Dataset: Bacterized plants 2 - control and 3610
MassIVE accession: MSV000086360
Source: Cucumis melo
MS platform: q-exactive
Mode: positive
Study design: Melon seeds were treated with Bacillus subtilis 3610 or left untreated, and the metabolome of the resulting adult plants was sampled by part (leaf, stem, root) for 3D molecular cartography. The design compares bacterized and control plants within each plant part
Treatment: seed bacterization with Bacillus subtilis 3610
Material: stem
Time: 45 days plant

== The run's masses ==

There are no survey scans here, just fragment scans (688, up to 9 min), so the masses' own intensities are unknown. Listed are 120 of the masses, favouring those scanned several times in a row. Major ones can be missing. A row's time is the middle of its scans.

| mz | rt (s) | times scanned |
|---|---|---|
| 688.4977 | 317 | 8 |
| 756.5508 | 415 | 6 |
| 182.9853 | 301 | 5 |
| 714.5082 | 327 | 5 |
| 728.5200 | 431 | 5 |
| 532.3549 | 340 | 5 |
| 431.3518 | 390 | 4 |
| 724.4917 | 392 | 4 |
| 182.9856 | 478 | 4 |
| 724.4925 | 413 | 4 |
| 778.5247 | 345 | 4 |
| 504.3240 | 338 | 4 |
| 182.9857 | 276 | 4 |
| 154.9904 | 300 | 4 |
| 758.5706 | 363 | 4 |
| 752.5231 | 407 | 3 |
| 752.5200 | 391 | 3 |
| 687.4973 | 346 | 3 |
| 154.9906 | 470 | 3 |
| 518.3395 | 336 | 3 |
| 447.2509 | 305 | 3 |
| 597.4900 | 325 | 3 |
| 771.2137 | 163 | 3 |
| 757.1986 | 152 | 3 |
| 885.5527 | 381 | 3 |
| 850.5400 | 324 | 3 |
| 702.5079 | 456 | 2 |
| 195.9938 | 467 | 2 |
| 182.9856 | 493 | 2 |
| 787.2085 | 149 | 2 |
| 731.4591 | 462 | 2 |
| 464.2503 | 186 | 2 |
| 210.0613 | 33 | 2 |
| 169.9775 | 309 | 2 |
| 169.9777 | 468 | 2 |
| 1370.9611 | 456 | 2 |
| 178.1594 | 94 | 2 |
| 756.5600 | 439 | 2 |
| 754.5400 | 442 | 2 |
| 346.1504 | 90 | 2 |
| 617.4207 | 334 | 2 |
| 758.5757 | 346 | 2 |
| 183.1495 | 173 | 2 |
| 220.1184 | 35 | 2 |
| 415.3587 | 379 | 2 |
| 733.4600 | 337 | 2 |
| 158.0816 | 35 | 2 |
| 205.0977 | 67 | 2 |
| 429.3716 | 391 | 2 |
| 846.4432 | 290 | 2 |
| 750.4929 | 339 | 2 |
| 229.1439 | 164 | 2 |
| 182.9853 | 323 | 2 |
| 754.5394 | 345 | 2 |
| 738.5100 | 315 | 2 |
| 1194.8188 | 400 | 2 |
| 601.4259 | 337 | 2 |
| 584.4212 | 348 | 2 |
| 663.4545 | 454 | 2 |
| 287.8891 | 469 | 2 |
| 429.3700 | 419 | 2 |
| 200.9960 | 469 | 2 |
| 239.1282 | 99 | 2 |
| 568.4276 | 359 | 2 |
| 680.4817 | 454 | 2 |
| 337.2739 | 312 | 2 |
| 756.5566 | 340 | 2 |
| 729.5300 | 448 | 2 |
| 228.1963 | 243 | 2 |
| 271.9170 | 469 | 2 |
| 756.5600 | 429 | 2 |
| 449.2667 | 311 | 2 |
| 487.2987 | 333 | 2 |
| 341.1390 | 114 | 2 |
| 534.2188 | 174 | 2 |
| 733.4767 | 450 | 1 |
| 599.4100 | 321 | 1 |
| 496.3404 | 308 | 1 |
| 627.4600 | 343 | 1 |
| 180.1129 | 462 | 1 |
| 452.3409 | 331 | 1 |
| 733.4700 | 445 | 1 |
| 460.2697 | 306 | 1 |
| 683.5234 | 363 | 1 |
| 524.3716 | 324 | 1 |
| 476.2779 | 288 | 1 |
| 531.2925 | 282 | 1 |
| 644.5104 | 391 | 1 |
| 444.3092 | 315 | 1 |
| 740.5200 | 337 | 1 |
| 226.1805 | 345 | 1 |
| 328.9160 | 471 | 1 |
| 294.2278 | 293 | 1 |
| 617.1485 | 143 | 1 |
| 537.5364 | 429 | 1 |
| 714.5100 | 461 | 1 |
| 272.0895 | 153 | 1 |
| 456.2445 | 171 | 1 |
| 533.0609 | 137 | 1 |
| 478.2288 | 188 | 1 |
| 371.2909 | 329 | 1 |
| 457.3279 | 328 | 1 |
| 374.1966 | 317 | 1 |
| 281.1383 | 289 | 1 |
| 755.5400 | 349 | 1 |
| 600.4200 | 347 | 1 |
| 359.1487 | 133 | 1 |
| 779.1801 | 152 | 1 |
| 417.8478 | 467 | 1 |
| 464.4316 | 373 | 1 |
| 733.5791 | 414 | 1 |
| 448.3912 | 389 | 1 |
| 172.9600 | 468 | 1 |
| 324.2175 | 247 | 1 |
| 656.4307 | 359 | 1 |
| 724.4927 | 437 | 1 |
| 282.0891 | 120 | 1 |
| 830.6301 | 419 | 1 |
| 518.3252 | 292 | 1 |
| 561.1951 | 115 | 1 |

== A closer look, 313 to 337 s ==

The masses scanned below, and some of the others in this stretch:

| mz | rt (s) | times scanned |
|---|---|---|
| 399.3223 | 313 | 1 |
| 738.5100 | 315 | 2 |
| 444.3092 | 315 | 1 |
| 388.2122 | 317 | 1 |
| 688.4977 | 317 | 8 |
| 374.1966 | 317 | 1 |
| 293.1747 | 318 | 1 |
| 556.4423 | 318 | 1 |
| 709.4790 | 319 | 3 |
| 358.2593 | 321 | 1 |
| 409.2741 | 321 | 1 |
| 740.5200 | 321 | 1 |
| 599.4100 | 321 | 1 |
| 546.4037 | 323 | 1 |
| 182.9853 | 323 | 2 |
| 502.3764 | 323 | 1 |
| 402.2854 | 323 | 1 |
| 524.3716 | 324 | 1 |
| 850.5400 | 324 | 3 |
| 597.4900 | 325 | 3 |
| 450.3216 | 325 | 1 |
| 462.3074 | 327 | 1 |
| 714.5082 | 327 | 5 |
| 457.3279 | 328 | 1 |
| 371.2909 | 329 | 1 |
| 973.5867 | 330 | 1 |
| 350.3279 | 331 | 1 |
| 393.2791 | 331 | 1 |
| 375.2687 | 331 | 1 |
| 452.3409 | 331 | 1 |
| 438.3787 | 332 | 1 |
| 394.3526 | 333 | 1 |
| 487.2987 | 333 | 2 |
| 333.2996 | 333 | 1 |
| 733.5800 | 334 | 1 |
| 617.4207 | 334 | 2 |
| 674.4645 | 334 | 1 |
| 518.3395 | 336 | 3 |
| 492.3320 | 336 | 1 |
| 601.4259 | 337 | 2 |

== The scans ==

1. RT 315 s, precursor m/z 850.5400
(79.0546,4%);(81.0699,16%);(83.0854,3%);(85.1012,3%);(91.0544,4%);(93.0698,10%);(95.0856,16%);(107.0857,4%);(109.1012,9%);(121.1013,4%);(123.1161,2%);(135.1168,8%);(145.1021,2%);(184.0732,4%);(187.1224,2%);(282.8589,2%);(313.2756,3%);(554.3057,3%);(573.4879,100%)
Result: Ion C43H81NO13P+, likely [M+NH4]+ of C43H77O13P; structure open. Estimated probability 0.98. Class: Glycerophospholipids.
Fragment ions: 81.0699: C6H9+; 93.0698: C7H9+; 95.0856: C7H11+; 107.0857: C8H11+; 109.1012: C8H13+; 121.1013: C9H13+; 135.1168: C10H15+; 184.0732: C5H15NO4P+; 573.4879: C37H65O4+

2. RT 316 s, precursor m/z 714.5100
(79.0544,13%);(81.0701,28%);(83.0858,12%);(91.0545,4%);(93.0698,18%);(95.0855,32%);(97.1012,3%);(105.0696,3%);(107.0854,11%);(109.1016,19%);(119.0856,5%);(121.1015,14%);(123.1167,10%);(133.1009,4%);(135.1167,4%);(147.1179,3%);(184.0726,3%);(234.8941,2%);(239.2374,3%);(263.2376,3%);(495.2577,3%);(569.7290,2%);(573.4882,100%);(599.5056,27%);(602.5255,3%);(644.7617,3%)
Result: Lipid: PE 34:3 (C39H72NO8P, [M+H]+).
Fragment ions: 79.0544: C6H7+; 81.0701: C6H9+; 83.0858: C6H11+; 91.0545: C7H7+; 93.0698: C7H9+; 95.0855: C7H11+; 107.0854: C8H11+; 109.1016: C8H13+; 119.0856: C9H11+; 121.1015: C9H13+; 123.1167: C9H15+; 133.1009: C10H13+; 135.1167: C10H15+; 573.4882: C37H65O4+ (loss of C2H8NO4P)

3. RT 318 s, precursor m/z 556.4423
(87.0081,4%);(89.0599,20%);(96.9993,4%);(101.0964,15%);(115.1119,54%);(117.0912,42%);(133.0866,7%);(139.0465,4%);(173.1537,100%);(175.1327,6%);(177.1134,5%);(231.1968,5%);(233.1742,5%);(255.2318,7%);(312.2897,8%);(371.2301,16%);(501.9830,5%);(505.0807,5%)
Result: Ion C28H62NO9+, likely [M+NH4]+ of C28H58O9; structure open. Estimated probability 0.96. Class: Organooxygen compounds.
Fragment ions: 89.0599: C4H9O2+; 101.0964: C6H13O+; 115.1119: C7H15O+; 117.0912: C6H13O2+; 133.0866: C6H13O3+; 173.1537: C10H21O2+; 175.1327: C9H19O3+; 233.1742: C12H25O4+; 255.2318: C16H31O2+
Possible structures for C28H58O9 [M+NH4]+ (probability): CCCCOCC(C)OCC(C)OCC(C)OCC(C)OCC(C)OCC(C)OCC(C)OCC(C)O 0.26; CCCCOC(C)COC(C)COC(C)COC(C)COC(C)COC(C)COC(C)COC(C)CO 0.06; other 0.68

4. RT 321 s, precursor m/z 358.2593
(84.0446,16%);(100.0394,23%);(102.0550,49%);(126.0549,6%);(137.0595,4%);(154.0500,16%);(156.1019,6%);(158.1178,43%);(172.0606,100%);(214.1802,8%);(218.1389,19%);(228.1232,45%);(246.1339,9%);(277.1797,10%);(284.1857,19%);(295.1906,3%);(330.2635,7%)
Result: Ion C19H36NO5+, likely [M+H]+ of C19H35NO5; structure open. Estimated probability 0.91.
Fragment ions: 84.0446: C4H6NO+; 100.0394: C4H6NO2+; 102.0550: C4H8NO2+; 126.0549: C6H8NO2+; 137.0595: C8H9O2+; 154.0500: C7H8NO3+; 156.1019: C8H14NO2+; 158.1178: C8H16NO2+; 172.0606: C7H10NO4+ (loss of C12H26O); 214.1802: C12H24NO2+ (loss of C7H12O3); 218.1389: C10H20NO4+ (loss of C9H16O); 228.1232: C11H18NO4+ (loss of C8H18O); 246.1339: C11H20NO5+ (loss of C8H16); 277.1797: C17H25O3+; 284.1857: C15H26NO4+ (loss of C4H10O); 330.2635: C18H36NO4+ (loss of CO)

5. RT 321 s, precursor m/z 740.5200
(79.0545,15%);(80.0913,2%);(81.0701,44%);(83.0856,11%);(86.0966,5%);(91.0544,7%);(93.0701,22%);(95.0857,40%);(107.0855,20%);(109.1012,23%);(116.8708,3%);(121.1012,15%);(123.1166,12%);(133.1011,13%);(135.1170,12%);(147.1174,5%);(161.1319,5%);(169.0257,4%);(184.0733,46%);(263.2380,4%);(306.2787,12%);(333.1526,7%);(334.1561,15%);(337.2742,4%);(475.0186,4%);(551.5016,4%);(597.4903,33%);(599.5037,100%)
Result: Ion formula C41H75NO8P+; adduct and structure open. Estimated probability 1.00.
Fragment ions: 79.0545: C6H7+; 81.0701: C6H9+; 83.0856: C6H11+; 86.0966: C5H12N+; 91.0544: C7H7+; 93.0701: C7H9+; 95.0857: C7H11+; 107.0855: C8H11+; 109.1012: C8H13+; 121.1012: C9H13+; 123.1166: C9H15+; 133.1011: C10H13+; 135.1170: C10H15+; 147.1174: C11H15+; 161.1319: C12H17+; 169.0257: C4H10O5P+; 184.0733: C5H15NO4P+; 306.2787: C20H36NO+; 334.1561: C18H25NO3P+; 337.2742: C21H37O3+; 551.5016: C35H67O4+ (loss of C6H8NO4P); 597.4903: C39H65O4+; 599.5037: C39H67O4+ (loss of C2H8NO4P)

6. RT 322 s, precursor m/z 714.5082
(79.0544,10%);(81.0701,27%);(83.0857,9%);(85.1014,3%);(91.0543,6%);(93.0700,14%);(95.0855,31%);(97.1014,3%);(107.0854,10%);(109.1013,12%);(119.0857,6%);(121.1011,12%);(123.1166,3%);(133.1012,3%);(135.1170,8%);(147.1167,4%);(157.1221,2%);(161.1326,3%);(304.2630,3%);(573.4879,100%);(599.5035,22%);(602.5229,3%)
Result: [M+H]+ of PE 34:3, C39H72NO8P (rule-based lipid annotation).
Fragment ions: 79.0544: C6H7+; 81.0701: C6H9+; 83.0857: C6H11+; 91.0543: C7H7+; 93.0700: C7H9+; 95.0855: C7H11+; 107.0854: C8H11+; 109.1013: C8H13+; 119.0857: C9H11+; 121.1011: C9H13+; 135.1170: C10H15+; 573.4879: C37H65O4+ (loss of C2H8NO4P)

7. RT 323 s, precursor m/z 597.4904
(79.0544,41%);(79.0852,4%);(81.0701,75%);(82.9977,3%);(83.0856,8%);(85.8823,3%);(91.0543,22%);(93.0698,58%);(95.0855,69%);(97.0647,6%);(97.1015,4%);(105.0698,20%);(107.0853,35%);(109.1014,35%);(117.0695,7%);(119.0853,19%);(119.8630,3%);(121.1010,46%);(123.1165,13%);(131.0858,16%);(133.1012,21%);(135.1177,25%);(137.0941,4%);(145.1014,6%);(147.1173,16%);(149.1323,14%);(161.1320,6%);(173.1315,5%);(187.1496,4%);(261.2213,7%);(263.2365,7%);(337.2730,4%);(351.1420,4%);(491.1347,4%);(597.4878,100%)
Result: Ion formula C39H65O4+; adduct and structure open. Estimated probability 1.00.
Fragment ions: 79.0544: C6H7+; 81.0701: C6H9+; 83.0856: C6H11+; 91.0543: C7H7+; 93.0698: C7H9+; 95.0855: C7H11+; 97.0647: C6H9O+; 97.1015: C7H13+; 105.0698: C8H9+; 107.0853: C8H11+; 109.1014: C8H13+; 117.0695: C9H9+; 119.0853: C9H11+; 121.1010: C9H13+; 123.1165: C9H15+; 131.0858: C10H11+; 133.1012: C10H13+; 135.1177: C10H15+; 145.1014: C11H13+; 147.1173: C11H15+; 149.1323: C11H17+; 161.1320: C12H17+; 261.2213: C18H29O+; 263.2365: C18H31O+; 337.2730: C21H37O3+; 597.4878: C39H65O4+ (precursor)

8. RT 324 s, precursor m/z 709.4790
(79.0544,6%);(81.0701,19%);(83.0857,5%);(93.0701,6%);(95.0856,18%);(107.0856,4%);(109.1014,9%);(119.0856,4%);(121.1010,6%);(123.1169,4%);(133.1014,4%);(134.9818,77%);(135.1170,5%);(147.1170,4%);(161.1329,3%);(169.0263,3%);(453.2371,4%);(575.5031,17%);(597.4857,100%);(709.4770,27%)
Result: Ion C38H71NaO8P+, likely [M+Na]+ of C38H71O8P; structure open. Estimated probability 0.98. Class: Glycerophospholipids.
Fragment ions: 79.0544: C6H7+; 81.0701: C6H9+; 83.0857: C6H11+; 93.0701: C7H9+; 95.0856: C7H11+; 109.1014: C8H13+; 121.1010: C9H13+; 134.9818: CH5NaO4P+; 135.1170: C10H15+; 453.2371: C22H39NaO6P+; 709.4770: C38H71NaO8P+ (precursor)

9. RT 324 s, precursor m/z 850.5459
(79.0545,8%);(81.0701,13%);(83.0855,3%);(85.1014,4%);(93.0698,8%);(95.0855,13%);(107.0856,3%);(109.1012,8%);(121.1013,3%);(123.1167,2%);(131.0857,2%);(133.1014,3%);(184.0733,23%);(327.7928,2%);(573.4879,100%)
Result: Ion formula C43H81NO13P+; adduct and structure open. Estimated probability 0.99. Class: Glycerophospholipids.
Fragment ions: 79.0545: C6H7+; 81.0701: C6H9+; 93.0698: C7H9+; 95.0855: C7H11+; 109.1012: C8H13+; 184.0733: C5H15NO4P+; 573.4879: C37H65O4+

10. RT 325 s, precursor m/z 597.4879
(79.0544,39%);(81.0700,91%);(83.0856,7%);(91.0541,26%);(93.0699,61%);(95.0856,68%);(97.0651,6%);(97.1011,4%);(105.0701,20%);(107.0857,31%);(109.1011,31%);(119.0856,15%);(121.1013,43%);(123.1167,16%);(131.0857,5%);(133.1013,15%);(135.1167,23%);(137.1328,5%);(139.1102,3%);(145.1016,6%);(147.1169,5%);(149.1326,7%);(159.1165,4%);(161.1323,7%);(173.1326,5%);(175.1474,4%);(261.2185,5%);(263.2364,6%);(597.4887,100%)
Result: Ion formula probably C39H65O4+.
Fragment ions: 79.0544: C6H7+; 81.0700: C6H9+; 83.0856: C6H11+; 91.0541: C7H7+; 93.0699: C7H9+; 95.0856: C7H11+; 97.0651: C6H9O+; 97.1011: C7H13+; 105.0701: C8H9+; 107.0857: C8H11+; 109.1011: C8H13+; 119.0856: C9H11+; 121.1013: C9H13+; 123.1167: C9H15+; 131.0857: C10H11+; 133.1013: C10H13+; 135.1167: C10H15+; 137.1328: C10H17+; 145.1016: C11H13+; 147.1169: C11H15+; 149.1326: C11H17+; 159.1165: C12H15+; 161.1323: C12H17+; 173.1326: C13H17+; 175.1474: C13H19+; 263.2364: C18H31O+; 597.4887: C39H65O4+ (precursor)

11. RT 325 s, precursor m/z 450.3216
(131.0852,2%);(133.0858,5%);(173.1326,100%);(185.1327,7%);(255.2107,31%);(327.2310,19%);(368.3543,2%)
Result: [M+NH4]+ of C26H40O5, probably CC(C)c1ccc2c(c1)CCC1C(C)(C(=O)OCCOCCOCCO)CCCC21C. Estimated probability 0.75.
Fragment ions: 173.1326: C13H17+; 185.1327: C14H17+; 255.2107: C19H27+ (piece *C1(C)CCCC2(C)c3ccc(C(C)C)cc3CCC12)
Possible structures for C26H40O5 [M+NH4]+ (probability): CC(C)c1ccc2c(c1)CCC1C(C)(C(=O)OCCOCCOCCO)CCCC21C 0.75; other 0.25

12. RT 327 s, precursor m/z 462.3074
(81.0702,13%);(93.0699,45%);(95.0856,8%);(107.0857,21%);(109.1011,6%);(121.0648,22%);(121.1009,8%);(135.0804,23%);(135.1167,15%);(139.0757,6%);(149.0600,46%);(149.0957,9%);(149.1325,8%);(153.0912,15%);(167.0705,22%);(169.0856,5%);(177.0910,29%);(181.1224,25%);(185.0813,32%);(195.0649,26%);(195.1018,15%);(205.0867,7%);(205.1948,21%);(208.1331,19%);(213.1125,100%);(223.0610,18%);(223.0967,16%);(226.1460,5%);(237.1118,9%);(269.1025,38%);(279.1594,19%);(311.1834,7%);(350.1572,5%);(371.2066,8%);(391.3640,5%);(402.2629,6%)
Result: Tentative formulas, best first: C23H44NO8+, score 0.62. If C23H44NO8+: assigned ions: 237.1118 C13H17O4+, 223.0967 C12H15O4+, 223.0610 C11H11O5+, 213.1125 C11H17O4+, 208.1331 C12H18NO2+, 205.1948 C15H25+, 205.0867 C12H13O3+, 195.1018 C11H15O3+, 195.0649 C10H11O4+, 185.0813 C9H13O4+, 181.1224 C11H17O2+, 177.0910 C11H13O2+, 169.0856 C9H13O3+, 167.0705 C9H11O3+, 153.0912 C9H13O2+, 149.1325 C11H17+, 149.0957 C10H13O+, 149.0600 C9H9O2+, 139.0757 C8H11O2+, 135.1167 C10H15+, 135.0804 C9H11O+, 121.1009 C9H13+, 121.0648 C8H9O+, 109.1011 C8H13+, 107.0857 C8H11+, 95.0856 C7H11+, 93.0699 C7H9+, 81.0702 C6H9+.

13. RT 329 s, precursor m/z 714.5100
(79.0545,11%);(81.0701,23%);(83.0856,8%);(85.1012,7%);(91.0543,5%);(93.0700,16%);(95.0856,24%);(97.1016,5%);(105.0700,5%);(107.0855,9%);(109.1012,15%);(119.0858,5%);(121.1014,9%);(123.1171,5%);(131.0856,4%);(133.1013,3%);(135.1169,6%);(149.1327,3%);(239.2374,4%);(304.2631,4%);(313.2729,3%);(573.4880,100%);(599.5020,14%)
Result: Fragments are those of a phosphatidylethanolamine. Mass fits PE 34:3, C39H72NO8P, as [M+H]+.
Fragment ions: 79.0545: C6H7+; 81.0701: C6H9+; 83.0856: C6H11+; 85.1012: C6H13+; 91.0543: C7H7+; 93.0700: C7H9+; 95.0856: C7H11+; 97.1016: C7H13+; 105.0700: C8H9+; 107.0855: C8H11+; 109.1012: C8H13+; 119.0858: C9H11+; 121.1014: C9H13+; 123.1171: C9H15+; 135.1169: C10H15+; 573.4880: C37H65O4+ (loss of C2H8NO4P)

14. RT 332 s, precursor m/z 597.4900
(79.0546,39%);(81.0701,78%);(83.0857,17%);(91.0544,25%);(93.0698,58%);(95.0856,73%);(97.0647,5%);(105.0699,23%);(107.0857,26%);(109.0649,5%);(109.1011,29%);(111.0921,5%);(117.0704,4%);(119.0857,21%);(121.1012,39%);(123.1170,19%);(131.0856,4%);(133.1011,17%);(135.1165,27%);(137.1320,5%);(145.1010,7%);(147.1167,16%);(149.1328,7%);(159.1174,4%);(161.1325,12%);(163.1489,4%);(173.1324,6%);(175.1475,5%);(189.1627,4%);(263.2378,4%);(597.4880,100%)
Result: Ion formula probably C39H65O4+.
Fragment ions: 79.0546: C6H7+; 81.0701: C6H9+; 83.0857: C6H11+; 91.0544: C7H7+; 93.0698: C7H9+; 95.0856: C7H11+; 97.0647: C6H9O+; 105.0699: C8H9+; 107.0857: C8H11+; 109.0649: C7H9O+; 109.1011: C8H13+; 117.0704: C9H9+; 119.0857: C9H11+; 121.1012: C9H13+; 123.1170: C9H15+; 131.0856: C10H11+; 133.1011: C10H13+; 135.1165: C10H15+; 137.1320: C10H17+; 145.1010: C11H13+; 147.1167: C11H15+; 149.1328: C11H17+; 159.1174: C12H15+; 161.1325: C12H17+; 163.1489: C12H19+; 173.1324: C13H17+; 175.1475: C13H19+; 263.2378: C18H31O+; 597.4880: C39H65O4+ (precursor)

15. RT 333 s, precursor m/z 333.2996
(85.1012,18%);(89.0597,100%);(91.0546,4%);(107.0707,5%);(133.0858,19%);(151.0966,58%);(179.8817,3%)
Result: [M+H]+ of C19H40O4; a weak lead is 2-[2-(2-tridecoxyethoxy)ethoxy]ethanol, CCCCCCCCCCCCCOCCOCCOCCO or something close to it. Estimated probability 0.62.
Fragment ions: 85.1012: C6H13+; 91.0546: C7H7+; 107.0707: C4H11O3+; 151.0966: C6H15O4+ (loss of C13H26)

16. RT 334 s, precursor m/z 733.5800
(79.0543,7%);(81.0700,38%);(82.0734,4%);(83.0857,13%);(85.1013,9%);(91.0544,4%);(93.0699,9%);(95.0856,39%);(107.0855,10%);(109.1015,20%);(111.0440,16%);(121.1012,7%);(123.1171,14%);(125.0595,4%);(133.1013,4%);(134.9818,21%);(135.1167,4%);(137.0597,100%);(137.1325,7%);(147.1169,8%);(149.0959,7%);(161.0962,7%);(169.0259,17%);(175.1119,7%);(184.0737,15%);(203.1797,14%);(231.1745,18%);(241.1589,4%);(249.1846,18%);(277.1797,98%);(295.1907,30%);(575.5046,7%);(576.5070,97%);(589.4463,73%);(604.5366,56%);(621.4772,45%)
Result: Losses from the precursor: C5H7NO3 to 604.5366. Low-mass fragments fit 147.1169 C11H15+, 137.1325 C10H17+, 123.1171 C9H15+, 121.1012 C9H13+, 111.0440 C6H7O2+, 109.1015 C8H13+, 107.0855 C8H11+, 95.0856 C7H11+, 93.0699 C7H9+, 85.1013 C6H13+, 83.0857 C6H11+, 81.0700 C6H9+, 79.0543 C6H7+.

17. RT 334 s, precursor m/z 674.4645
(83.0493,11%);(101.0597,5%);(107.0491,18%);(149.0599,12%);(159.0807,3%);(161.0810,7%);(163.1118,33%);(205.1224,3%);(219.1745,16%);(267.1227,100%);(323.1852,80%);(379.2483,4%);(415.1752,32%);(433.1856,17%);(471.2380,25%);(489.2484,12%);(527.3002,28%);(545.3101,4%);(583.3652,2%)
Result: [M+NH4]+ of C39H60O8, probably CC(C)(C)c1cc(CCC(=O)OCC(CO)(CO)COC(=O)CCc2cc(C(C)(C)C)c(O)c(C(C)(C)C)c2)cc(C(C)(C)C)c1O. Estimated probability 0.77. Class: Benzene and substituted derivatives.
Fragment ions: 83.0493: C5H7O+; 101.0597: C5H9O2+; 107.0491: C7H7O+ hydroxybenzyl; 149.0599: C9H9O2+; 161.0810: C7H13O4+; 163.1118: C11H15O+; 219.1745: C15H23O+ (piece *Cc1cc(C(C)(C)C)c(O)c(C(C)(C)C)c1); 267.1227: C14H19O5+; 323.1852: C18H27O5+; 433.1856: C23H29O8+; 489.2484: C27H37O8+ (loss of C12H27N)
Possible structures for C39H60O8 [M+NH4]+ (probability): CC(C)(C)c1cc(CCC(=O)OCC(CO)(CO)COC(=O)CCc2cc(C(C)(C)C)c(O)c(C(C)(C)C)c2)cc(C(C)(C)C)c1O 0.77; other 0.23

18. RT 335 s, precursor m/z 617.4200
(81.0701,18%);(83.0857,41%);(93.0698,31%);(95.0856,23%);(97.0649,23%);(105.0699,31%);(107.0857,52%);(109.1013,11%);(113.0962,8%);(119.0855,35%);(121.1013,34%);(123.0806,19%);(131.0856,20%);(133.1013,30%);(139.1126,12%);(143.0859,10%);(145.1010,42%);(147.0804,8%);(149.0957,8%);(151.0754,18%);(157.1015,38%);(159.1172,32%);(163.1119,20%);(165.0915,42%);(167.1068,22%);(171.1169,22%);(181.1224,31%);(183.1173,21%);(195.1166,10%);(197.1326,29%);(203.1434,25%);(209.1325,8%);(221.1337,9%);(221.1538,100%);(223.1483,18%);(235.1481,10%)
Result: Ion formula probably C40H57O5+. Estimated probability 0.88.
Fragment ions: 81.0701: C6H9+; 83.0857: C6H11+; 93.0698: C7H9+; 95.0856: C7H11+; 97.0649: C6H9O+; 105.0699: C8H9+; 107.0857: C8H11+; 109.1013: C8H13+; 113.0962: C7H13O+; 119.0855: C9H11+; 121.1013: C9H13+; 123.0806: C8H11O+; 131.0856: C10H11+; 133.1013: C10H13+; 139.1126: C9H15O+; 143.0859: C11H11+; 145.1010: C11H13+; 147.0804: C10H11O+; 149.0957: C10H13O+; 151.0754: C9H11O2+; 157.1015: C12H13+; 159.1172: C12H15+; 163.1119: C11H15O+; 165.0915: C10H13O2+; 167.1068: C10H15O2+; 171.1169: C13H15+; 181.1224: C11H17O2+; 183.1173: C14H15+; 195.1166: C15H15+; 197.1326: C15H17+; 203.1434: C14H19O+; 209.1325: C16H17+; 221.1538: C14H21O2+; 223.1483: C17H19+; 235.1481: C18H19+

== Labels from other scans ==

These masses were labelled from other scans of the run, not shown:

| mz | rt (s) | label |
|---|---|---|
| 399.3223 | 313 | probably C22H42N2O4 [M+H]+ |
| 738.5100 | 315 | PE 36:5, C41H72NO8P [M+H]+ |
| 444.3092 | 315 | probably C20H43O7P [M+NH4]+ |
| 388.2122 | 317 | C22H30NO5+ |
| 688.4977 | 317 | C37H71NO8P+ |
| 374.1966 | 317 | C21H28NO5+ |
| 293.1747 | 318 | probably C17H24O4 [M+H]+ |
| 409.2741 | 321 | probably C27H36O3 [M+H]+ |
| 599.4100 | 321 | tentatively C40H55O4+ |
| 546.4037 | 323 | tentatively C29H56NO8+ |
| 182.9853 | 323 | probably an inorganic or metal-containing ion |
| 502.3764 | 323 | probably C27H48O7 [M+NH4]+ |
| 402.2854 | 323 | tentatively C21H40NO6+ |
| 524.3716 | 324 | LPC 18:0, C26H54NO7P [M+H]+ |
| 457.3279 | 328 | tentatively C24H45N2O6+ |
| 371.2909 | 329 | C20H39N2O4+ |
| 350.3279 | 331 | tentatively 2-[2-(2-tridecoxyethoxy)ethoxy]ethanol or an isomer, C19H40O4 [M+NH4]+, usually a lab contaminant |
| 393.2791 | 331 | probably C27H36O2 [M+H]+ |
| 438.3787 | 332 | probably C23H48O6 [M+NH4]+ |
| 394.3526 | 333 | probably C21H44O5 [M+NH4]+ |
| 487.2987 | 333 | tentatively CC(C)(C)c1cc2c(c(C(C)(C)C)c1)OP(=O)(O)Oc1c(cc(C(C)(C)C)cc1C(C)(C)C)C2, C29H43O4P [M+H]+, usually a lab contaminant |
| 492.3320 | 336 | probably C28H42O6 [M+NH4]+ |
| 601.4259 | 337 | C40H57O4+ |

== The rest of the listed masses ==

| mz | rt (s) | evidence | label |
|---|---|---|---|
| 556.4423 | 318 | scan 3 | probably C28H58O9 [M+NH4]+ |
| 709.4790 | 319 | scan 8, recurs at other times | probably C38H71O8P [M+Na]+ (perhaps background, or a peak's tail) |
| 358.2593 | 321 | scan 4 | probably C19H35NO5 [M+H]+ |
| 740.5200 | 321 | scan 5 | C41H75NO8P+ |
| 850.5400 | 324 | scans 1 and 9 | probably C43H77O13P [M+NH4]+ |
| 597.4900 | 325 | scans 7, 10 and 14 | C39H65O4+ |
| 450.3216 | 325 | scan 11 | likely CC(C)c1ccc2c(c1)CCC1C(C)(C(=O)OCCOCCOCCO)CCCC21C, C26H40O5 [M+NH4]+, usually a lab contaminant |
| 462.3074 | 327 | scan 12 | no label |
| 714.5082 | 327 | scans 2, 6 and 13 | PE 34:3, C39H72NO8P [M+H]+ |
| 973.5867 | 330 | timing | probably [2M+H]+ of the molecule that gives 487.2987 (C29H43O4P), usually a lab contaminant |
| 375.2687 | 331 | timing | probably [M+H-H2O]+ of the molecule that gives 393.2791 (C27H36O2) |
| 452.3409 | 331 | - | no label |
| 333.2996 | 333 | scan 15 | tentatively 2-[2-(2-tridecoxyethoxy)ethoxy]ethanol or an isomer, C19H40O4 [M+H]+, usually a lab contaminant |
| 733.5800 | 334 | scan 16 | no label |
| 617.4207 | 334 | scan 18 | tentatively C40H57O5+ |
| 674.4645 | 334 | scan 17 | likely CC(C)(C)c1cc(CCC(=O)OCC(CO)(CO)COC(=O)CCc2cc(C(C)(C)C)c(O)c(C(C)(C)C)c2)cc(C(C)(C)C)c1O, C39H60O8 [M+NH4]+, usually a lab contaminant |
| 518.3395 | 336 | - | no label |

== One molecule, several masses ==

- At 331 s, 2 masses probably come from one molecule, C27H36O2: 393.2791 [M+H]+ and 375.2687 [M+H-H2O]+.
- At 333 s, 2 masses probably come from one molecule, tentatively CC(C)(C)c1cc2c(c(C(C)(C)C)c1)OP(=O)(O)Oc1c(cc(C(C)(C)C)cc1C(C)(C)C)C2 (C29H43O4P), usually a lab contaminant: 487.2987 [M+H]+ and 973.5867 [2M+H]+.